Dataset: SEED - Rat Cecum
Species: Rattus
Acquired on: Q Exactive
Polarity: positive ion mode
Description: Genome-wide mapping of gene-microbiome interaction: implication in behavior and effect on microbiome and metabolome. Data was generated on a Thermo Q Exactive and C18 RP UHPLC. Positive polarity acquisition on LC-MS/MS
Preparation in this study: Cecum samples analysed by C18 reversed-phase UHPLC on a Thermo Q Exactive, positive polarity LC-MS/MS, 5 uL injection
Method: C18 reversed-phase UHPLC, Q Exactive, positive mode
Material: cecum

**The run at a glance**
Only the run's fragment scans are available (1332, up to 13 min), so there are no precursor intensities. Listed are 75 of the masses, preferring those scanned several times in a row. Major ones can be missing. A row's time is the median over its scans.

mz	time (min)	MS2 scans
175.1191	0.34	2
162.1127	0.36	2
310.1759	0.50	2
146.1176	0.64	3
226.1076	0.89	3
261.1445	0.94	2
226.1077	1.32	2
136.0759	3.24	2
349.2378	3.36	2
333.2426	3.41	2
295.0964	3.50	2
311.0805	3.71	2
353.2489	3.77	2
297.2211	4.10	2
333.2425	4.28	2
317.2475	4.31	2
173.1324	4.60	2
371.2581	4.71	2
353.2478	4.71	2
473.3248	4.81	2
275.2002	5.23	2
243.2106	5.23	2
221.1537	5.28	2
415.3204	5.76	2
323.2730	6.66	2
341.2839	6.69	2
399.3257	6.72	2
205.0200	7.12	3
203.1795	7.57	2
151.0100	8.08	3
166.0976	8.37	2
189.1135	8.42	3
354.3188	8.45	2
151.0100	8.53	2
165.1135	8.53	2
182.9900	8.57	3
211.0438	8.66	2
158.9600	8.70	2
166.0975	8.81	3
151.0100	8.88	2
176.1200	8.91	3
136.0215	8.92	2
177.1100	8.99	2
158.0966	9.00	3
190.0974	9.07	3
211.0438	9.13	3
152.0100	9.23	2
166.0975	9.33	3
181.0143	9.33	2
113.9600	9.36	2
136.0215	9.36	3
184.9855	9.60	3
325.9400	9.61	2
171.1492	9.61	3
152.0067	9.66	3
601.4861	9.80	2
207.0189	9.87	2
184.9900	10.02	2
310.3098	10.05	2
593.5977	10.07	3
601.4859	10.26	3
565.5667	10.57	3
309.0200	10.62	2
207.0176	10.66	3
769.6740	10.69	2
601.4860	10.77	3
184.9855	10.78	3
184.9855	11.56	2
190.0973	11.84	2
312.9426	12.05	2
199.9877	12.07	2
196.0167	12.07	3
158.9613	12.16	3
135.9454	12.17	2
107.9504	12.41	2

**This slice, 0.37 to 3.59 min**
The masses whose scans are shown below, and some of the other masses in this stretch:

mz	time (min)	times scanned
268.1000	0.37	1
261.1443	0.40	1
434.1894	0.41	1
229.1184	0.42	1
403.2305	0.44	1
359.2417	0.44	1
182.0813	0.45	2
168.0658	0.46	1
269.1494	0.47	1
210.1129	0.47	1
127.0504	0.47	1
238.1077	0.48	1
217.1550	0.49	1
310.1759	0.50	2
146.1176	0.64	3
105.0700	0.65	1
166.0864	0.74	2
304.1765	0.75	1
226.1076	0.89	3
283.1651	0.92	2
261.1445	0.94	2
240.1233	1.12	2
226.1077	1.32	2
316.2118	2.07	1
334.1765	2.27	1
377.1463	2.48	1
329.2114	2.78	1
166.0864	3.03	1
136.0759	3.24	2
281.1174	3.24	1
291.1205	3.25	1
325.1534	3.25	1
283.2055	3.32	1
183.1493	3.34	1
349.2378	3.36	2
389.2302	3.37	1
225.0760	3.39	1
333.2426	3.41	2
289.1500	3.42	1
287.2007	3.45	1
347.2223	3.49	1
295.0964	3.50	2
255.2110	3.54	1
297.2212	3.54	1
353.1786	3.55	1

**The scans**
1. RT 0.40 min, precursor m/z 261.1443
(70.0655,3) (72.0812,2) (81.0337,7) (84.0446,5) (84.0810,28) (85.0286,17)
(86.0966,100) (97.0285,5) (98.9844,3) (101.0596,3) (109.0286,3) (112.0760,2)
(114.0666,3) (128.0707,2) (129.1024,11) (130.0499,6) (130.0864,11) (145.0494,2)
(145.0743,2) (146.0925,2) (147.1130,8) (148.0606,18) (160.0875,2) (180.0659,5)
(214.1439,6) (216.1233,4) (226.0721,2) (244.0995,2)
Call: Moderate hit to Leu-Glu, CC(C)CC(N)C(=O)NC(CCC(=O)O)C(=O)O; C11H20N2O5 as [M+H]+. The formula is firmer than the structure. Class: Organic acids and derivatives > Carboxylic acids and derivatives.
Annotated peaks:
  148.0606 = C5H10NO4+
  147.1130 = C6H15N2O2+
  130.0864 = C6H12NO2+
  130.0499 = C5H8NO3+
  129.1024 = C6H13N2O+
  86.0966 = C5H12N+
  85.0286 = C4H5O2+
  84.0810 = C5H10N+
  84.0446 = C4H6NO+
  72.0812 = C4H10N+
  70.0655 = C4H8N+

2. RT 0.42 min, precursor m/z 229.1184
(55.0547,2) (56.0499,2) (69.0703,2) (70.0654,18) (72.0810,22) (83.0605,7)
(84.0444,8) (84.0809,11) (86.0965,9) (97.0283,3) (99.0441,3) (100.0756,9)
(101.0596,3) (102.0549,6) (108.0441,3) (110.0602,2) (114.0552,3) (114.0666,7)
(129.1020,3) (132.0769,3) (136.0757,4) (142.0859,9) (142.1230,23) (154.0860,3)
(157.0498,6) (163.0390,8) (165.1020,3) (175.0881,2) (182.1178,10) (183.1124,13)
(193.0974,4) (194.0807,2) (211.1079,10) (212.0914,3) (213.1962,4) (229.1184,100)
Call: C10H17N2O4+; most likely C10H16N2O4 as [M+H]+. No structure assigned.
Structure candidates for C10H16N2O4 [M+H]+, most likely first:
  0.07 Pyroglutamylvaline, CC(C)C(NC(=O)C1CCC(=O)N1)C(=O)O
  0.03 NC(CCC(=O)O)C(=O)N1CCCC1C=O
  0.90 other
Annotated peaks:
  229.1184 = C10H17N2O4+ (precursor)
  212.0914 = C10H14NO4+
  211.1079 = C10H15N2O3+
  194.0807 = C10H12NO3+
  193.0974 = C10H13N2O2+
  183.1124 = C9H15N2O2+
  165.1020 = C9H13N2O+
  157.0498 = C7H9O4+
  154.0860 = C8H12NO2+
  142.1230 = C8H16NO+
  142.0859 = C7H12NO2+
  136.0757 = C8H10NO+
  129.1020 = C6H13N2O+
  114.0552 = C5H8NO2+
  110.0602 = C6H8NO+
  108.0441 = C6H6NO+
  102.0549 = C4H8NO2+
  101.0596 = C5H9O2+
  100.0756 = C5H10NO+
  99.0441 = C5H7O2+
  97.0283 = C5H5O2+
  86.0965 = C5H12N+
  84.0809 = C5H10N+
  84.0444 = C4H6NO+
  83.0605 = C4H7N2+
  72.0810 = C4H10N+
  70.0654 = C4H8N+
  69.0703 = C5H9+
  56.0499 = C3H6N+
  55.0547 = C4H7+

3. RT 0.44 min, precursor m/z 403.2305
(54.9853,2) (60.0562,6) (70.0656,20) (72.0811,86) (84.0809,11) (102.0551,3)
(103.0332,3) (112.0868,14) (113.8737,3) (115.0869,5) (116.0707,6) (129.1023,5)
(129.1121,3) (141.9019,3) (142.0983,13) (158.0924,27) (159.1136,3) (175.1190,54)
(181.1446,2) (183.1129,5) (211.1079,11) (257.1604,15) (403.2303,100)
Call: C16H31N6O6+; most likely C16H30N6O6 as [M+H]+. No structure assigned. Class: Polypeptides.
Annotated peaks:
  403.2303 = C16H31N6O6+ (precursor)
  257.1604 = C11H21N4O3+
  211.1079 = C10H15N2O3+
  183.1129 = C9H15N2O2+
  175.1190 = C6H15N4O2+
  158.0924 = C6H12N3O2+
  142.0983 = C6H12N3O+
  129.1023 = C6H13N2O+
  116.0707 = C5H10NO2+
  115.0869 = C5H11N2O+
  112.0868 = C5H10N3+
  84.0809 = C5H10N+
  72.0811 = C4H10N+
  70.0656 = C4H8N+

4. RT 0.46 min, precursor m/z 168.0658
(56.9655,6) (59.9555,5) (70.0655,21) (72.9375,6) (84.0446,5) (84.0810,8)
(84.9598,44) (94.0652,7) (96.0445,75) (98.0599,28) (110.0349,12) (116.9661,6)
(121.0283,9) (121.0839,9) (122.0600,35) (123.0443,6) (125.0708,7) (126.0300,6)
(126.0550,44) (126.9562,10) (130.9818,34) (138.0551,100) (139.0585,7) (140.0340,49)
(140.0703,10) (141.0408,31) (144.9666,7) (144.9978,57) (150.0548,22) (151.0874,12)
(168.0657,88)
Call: Ion formula C8H10NO3+; adduct and structure open.
Annotated peaks:
  168.0657 = C8H10NO3+ (precursor)
  150.0548 = C8H8NO2+
  140.0703 = C7H10NO2+
  140.0340 = C6H6NO3+
  138.0551 = C7H8NO2+
  126.0550 = C6H8NO2+
  123.0443 = C7H7O2+
  122.0600 = C7H8NO+
  121.0283 = C7H5O2+
  98.0599 = C5H8NO+
  96.0445 = C5H6NO+
  94.0652 = C6H8N+
  84.0810 = C5H10N+
  84.0446 = C4H6NO+
  70.0655 = C4H8N+

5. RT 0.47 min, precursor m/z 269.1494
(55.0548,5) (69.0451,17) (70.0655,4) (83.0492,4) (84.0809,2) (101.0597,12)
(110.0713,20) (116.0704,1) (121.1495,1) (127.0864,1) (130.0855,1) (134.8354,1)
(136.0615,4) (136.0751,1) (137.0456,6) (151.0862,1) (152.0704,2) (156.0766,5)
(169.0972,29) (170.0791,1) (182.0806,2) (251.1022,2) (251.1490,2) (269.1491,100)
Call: Ion formula C13H21N2O4+; adduct and structure open. Another ion of the same compound would help confirm this.
Annotated peaks:
  269.1491 = C13H21N2O4+ (precursor)
  182.0806 = C9H12NO3+
  169.0972 = C8H13N2O2+
  152.0704 = C8H10NO2+
  151.0862 = C8H11N2O+
  136.0615 = C4H10NO4+
  116.0704 = C5H10NO2+
  101.0597 = C5H9O2+
  84.0809 = C5H10N+
  83.0492 = C5H7O+
  70.0655 = C4H8N+
  69.0451 = C3H5N2+
  55.0548 = C4H7+

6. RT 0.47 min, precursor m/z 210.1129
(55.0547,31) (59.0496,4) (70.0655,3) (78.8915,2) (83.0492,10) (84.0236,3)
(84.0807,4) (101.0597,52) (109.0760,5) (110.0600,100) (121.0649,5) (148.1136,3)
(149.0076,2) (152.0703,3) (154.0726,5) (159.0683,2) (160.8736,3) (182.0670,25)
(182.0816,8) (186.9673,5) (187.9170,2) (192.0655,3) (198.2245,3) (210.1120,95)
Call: Ion formula C11H16NO3+; adduct and structure open.
Structure candidates for C11H15NO3 [M+H]+, most likely first:
  0.06 5-(4-methyl-2-oxo-1-pyridinyl)pentanoic acid, Cc1ccn(CCCCC(=O)O)c(=O)c1
  0.04 5-(3-methyl-2-oxo-1-pyridinyl)pentanoic acid, Cc1cccn(CCCCC(=O)O)c1=O
  0.90 other
Annotated peaks:
  210.1120 = C11H16NO3+ (precursor)
  182.0816 = C9H12NO3+
  121.0649 = C8H9O+
  110.0600 = C6H8NO+
  101.0597 = C5H9O2+
  84.0807 = C5H10N+
  83.0492 = C5H7O+
  55.0547 = C4H7+

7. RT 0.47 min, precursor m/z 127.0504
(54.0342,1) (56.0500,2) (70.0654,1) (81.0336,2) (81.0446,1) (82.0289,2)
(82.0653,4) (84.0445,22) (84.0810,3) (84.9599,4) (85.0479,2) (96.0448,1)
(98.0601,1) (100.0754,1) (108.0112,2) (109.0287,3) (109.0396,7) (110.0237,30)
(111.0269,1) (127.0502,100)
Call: C5H6N2O2, [M+H]+: Thymine or an isomer (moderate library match). c1(C)c[nH]c(=O)[nH]c1=O. Class: Diazines.
Annotated peaks:
  127.0502 = C5H7N2O2+ (precursor)
  110.0237 = C5H4NO2+
  109.0396 = C5H5N2O+
  84.0445 = C4H6NO+
  82.0289 = C4H4NO+
  81.0446 = C4H5N2+
  56.0500 = C3H6N+
  54.0342 = C3H4N+

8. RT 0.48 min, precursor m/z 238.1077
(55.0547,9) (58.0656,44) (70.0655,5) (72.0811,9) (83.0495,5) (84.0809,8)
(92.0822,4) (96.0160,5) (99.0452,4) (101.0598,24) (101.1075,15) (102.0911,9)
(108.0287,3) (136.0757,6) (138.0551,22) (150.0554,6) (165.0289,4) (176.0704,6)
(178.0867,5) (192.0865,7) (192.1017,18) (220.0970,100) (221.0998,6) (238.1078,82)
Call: C12H16NO4+; most likely C12H15NO4 as [M+H]+. No structure assigned.
Structure candidates for C12H15NO4 [M+H]+, most likely first:
  0.15 4-(4-carboxybutylamino)benzoic acid, O=C(O)CCCCNc1ccc(C(=O)O)cc1
  0.85 other
Annotated peaks:
  238.1078 = C12H16NO4+ (precursor)
  220.0970 = C12H14NO3+
  192.1017 = C11H14NO2+
  178.0867 = C10H12NO2+
  176.0704 = C10H10NO2+
  150.0554 = C8H8NO2+
  138.0551 = C7H8NO2+
  136.0757 = C8H10NO+
  102.0911 = C5H12NO+
  101.0598 = C5H9O2+
  84.0809 = C5H10N+
  83.0495 = C5H7O+
  72.0811 = C4H10N+
  70.0655 = C4H8N+
  58.0656 = C3H8N+
  55.0547 = C4H7+

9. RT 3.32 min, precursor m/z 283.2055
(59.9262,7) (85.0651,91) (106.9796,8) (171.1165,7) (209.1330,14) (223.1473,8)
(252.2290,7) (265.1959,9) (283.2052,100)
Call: Ion formula C20H27O+; adduct and structure open.
Annotated peaks:
  283.2052 = C20H27O+ (precursor)
  265.1959 = C20H25+
  223.1473 = C17H19+
  209.1330 = C16H17+
  171.1165 = C13H15+
  85.0651 = C5H9O+

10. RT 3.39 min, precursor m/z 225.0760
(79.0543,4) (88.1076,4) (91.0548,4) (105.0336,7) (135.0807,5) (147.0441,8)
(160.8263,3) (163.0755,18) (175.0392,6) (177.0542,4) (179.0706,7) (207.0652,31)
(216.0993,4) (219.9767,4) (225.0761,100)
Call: C11H13O5+; most likely C11H12O5 as [M+H]+. No structure assigned.
Structure candidates for C11H12O5 [M+H]+, most likely first:
  0.27 Multiforisin A, CC=Cc1oc(=O)c(CO)c(OC)c1C=O
  0.13 Erinaceolactone F, COc1cc2c(c(O)c1CCO)COC2=O
  0.60 other
Annotated peaks:
  225.0761 = C11H13O5+ (precursor)
  207.0652 = C11H11O4+
  179.0706 = C10H11O3+
  177.0542 = C10H9O3+
  175.0392 = C10H7O3+
  163.0755 = C10H11O2+
  147.0441 = C9H7O2+
  135.0807 = C9H11O+
  105.0336 = C7H5O+
  91.0548 = C7H7+
  79.0543 = C6H7+

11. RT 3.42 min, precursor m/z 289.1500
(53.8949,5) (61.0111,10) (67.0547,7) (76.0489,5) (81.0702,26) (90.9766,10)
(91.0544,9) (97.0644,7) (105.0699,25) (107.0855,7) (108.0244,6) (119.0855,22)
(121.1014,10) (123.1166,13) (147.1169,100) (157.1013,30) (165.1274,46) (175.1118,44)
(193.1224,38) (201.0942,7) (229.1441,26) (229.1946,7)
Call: Small ions: 81.0702 C6H9+, 67.0547 C5H7+.

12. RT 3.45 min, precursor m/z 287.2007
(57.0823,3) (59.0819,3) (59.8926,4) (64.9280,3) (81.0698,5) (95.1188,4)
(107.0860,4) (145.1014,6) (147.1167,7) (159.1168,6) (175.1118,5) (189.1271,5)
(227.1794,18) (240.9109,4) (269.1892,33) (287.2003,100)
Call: C19H27O2+; most likely C19H26O2 as [M+H]+. No structure assigned.
Structure candidates, most likely first:
  0.10 4,5-Epoxy-17beta-hydroxy-5-androstan-3-one, CC12CCC3C(CCC45OC4C(=O)CCC35C)C1CCC2O as [M+H-H2O]+
  0.06 CC12C=CCC1C1CCC3C(=O)CCC(=O)C3(C)C1CC2 as [M+H]+
  0.05 1 androstenedione, CC12CCC3C(CCC4CC(=O)C=CC43C)C1CCC2=O as [M+H]+
  0.79 other
Annotated peaks:
  287.2003 = C19H27O2+ (precursor)
  269.1892 = C19H25O+
  227.1794 = C17H23+
  189.1271 = C13H17O+
  175.1118 = C12H15O+
  159.1168 = C12H15+
  147.1167 = C11H15+
  145.1014 = C11H13+
  107.0860 = C8H11+
  81.0698 = C6H9+

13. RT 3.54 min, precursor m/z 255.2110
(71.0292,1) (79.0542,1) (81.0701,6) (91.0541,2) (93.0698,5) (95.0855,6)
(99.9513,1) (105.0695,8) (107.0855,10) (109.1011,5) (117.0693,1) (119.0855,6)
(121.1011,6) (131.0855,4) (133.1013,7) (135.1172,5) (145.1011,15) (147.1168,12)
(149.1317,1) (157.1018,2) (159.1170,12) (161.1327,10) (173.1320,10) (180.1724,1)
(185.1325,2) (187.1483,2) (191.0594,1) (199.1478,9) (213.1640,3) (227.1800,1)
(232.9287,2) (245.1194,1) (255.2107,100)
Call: Ion formula C19H27+; adduct and structure open. Class: Steroids and steroid derivatives.
Annotated peaks:
  255.2107 = C19H27+ (precursor)
  227.1800 = C17H23+
  213.1640 = C16H21+
  199.1478 = C15H19+
  187.1483 = C14H19+
  185.1325 = C14H17+
  173.1320 = C13H17+
  161.1327 = C12H17+
  159.1170 = C12H15+
  157.1018 = C12H13+
  149.1317 = C11H17+
  147.1168 = C11H15+
  145.1011 = C11H13+
  135.1172 = C10H15+
  133.1013 = C10H13+
  131.0855 = C10H11+
  121.1011 = C9H13+
  119.0855 = C9H11+
  117.0693 = C9H9+
  109.1011 = C8H13+
  107.0855 = C8H11+
  105.0695 = C8H9+
  95.0855 = C7H11+
  93.0698 = C7H9+
  91.0541 = C7H7+
  81.0701 = C6H9+
  79.0542 = C6H7+

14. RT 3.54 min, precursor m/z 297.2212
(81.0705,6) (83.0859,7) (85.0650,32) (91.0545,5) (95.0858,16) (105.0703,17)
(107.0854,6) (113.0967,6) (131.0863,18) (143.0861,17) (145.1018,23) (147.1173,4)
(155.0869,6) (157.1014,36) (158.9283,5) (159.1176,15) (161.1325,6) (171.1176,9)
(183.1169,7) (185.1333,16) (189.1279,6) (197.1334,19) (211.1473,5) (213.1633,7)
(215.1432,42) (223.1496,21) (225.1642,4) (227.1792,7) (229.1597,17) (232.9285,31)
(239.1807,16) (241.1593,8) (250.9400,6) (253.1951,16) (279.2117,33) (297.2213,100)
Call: Ion formula C21H29O+; adduct and structure open. Class: Steroids and steroid derivatives.
Structure candidates, most likely first:
  0.17 CC(=O)C1CCC2C3=CC=C4C=CCCC4(C)C3CCC12C as [M+H]+
  0.17 7-Dehydropregnenolone, CC(=O)C1CCC2C3=CC=C4CC(O)CCC4(C)C3CCC12C as [M+H-H2O]+
  0.66 other
Annotated peaks:
  297.2213 = C21H29O+ (precursor)
  279.2117 = C21H27+
  253.1951 = C19H25+
  241.1593 = C17H21O+
  229.1597 = C16H21O+
  227.1792 = C17H23+
  225.1642 = C17H21+
  215.1432 = C15H19O+
  213.1633 = C16H21+
  211.1473 = C16H19+
  197.1334 = C15H17+
  189.1279 = C13H17O+
  185.1333 = C14H17+
  183.1169 = C14H15+
  171.1176 = C13H15+
  161.1325 = C12H17+
  159.1176 = C12H15+
  157.1014 = C12H13+
  147.1173 = C11H15+
  145.1018 = C11H13+
  143.0861 = C11H11+
  131.0863 = C10H11+
  113.0967 = C7H13O+
  107.0854 = C8H11+
  105.0703 = C8H9+
  95.0858 = C7H11+
  91.0545 = C7H7+
  85.0650 = C5H9O+
  83.0859 = C6H11+
  81.0705 = C6H9+

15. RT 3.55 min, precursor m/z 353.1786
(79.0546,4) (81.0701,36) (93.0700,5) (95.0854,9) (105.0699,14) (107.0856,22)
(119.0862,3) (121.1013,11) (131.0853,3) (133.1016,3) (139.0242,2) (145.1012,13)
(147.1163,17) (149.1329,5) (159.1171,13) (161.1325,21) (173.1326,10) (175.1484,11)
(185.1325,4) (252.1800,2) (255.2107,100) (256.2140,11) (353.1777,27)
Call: Ion formula C19H29O4S+; adduct and structure open. Class: Steroids and steroid derivatives.
Structure candidates, most likely first:
  0.18 4-androsten-3beta,17beta-diol 17-sulfate, CC12CCC(O)C=C1CCC1C2CCC2(C)C(OS(=O)(=O)O)CCC12 as [M+H-H2O]+
  0.13 CC12C=CCC1C1CC=C3CC(OS(=O)(=O)O)CCC3(C)C1CC2 as [M+H]+
  0.09 epiandrosterone sulfate, CC12CCC3C(CCC4CC(OS(=O)(=O)O)CCC43C)C1CCC2=O as [M+H-H2O]+
  0.04 CC12CCC3C(CC=C4CC(S(=O)(=O)O)CCC43C)C1CCC2=O as [M+H]+
  0.56 other
Annotated peaks:
  353.1777 = C19H29O4S+ (precursor)
  255.2107 = C19H27+
  185.1325 = C14H17+
  175.1484 = C13H19+
  173.1326 = C13H17+
  161.1325 = C12H17+
  159.1171 = C12H15+
  149.1329 = C11H17+
  147.1163 = C11H15+
  145.1012 = C11H13+
  121.1013 = C9H13+
  107.0856 = C8H11+
  105.0699 = C8H9+
  95.0854 = C7H11+
  93.0700 = C7H9+
  81.0701 = C6H9+

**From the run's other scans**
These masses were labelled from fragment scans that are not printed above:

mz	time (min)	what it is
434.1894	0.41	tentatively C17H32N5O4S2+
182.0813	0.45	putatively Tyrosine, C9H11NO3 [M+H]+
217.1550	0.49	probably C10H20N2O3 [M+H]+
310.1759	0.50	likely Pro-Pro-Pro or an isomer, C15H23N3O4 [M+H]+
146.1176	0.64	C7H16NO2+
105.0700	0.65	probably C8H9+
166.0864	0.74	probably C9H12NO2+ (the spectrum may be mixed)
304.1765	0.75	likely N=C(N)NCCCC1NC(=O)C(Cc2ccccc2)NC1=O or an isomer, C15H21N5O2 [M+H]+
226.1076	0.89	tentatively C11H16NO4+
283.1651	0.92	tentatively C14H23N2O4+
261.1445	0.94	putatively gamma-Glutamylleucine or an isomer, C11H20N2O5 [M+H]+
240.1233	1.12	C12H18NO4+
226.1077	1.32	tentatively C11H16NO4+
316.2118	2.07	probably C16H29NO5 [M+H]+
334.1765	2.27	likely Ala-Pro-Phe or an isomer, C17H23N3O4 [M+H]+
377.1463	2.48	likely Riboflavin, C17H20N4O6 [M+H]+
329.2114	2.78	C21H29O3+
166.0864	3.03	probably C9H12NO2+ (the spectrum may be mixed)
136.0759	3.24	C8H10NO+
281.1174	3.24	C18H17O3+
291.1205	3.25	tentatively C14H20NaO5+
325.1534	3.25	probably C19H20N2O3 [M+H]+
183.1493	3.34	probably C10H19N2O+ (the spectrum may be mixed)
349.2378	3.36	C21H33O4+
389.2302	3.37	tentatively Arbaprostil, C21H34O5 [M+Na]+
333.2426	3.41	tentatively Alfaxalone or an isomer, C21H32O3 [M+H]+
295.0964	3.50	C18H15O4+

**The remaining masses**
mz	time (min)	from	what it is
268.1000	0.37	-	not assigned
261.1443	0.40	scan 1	tentatively Leu-Glu or an isomer, C11H20N2O5 [M+H]+
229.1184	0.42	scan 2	probably C10H16N2O4 [M+H]+
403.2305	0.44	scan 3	probably C16H30N6O6 [M+H]+
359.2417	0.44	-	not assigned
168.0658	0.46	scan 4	C8H10NO3+
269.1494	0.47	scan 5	probably C13H21N2O4+
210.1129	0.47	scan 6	C11H16NO3+
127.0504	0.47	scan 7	tentatively Thymine or an isomer, C5H6N2O2 [M+H]+
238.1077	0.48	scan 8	probably C12H15NO4 [M+H]+
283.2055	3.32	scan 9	C20H27O+
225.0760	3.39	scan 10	probably C11H12O5 [M+H]+
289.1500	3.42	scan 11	not assigned
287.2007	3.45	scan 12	probably C19H26O2 [M+H]+
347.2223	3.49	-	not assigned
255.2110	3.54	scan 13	C19H27+
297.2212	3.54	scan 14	C21H29O+
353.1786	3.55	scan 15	C19H29O4S+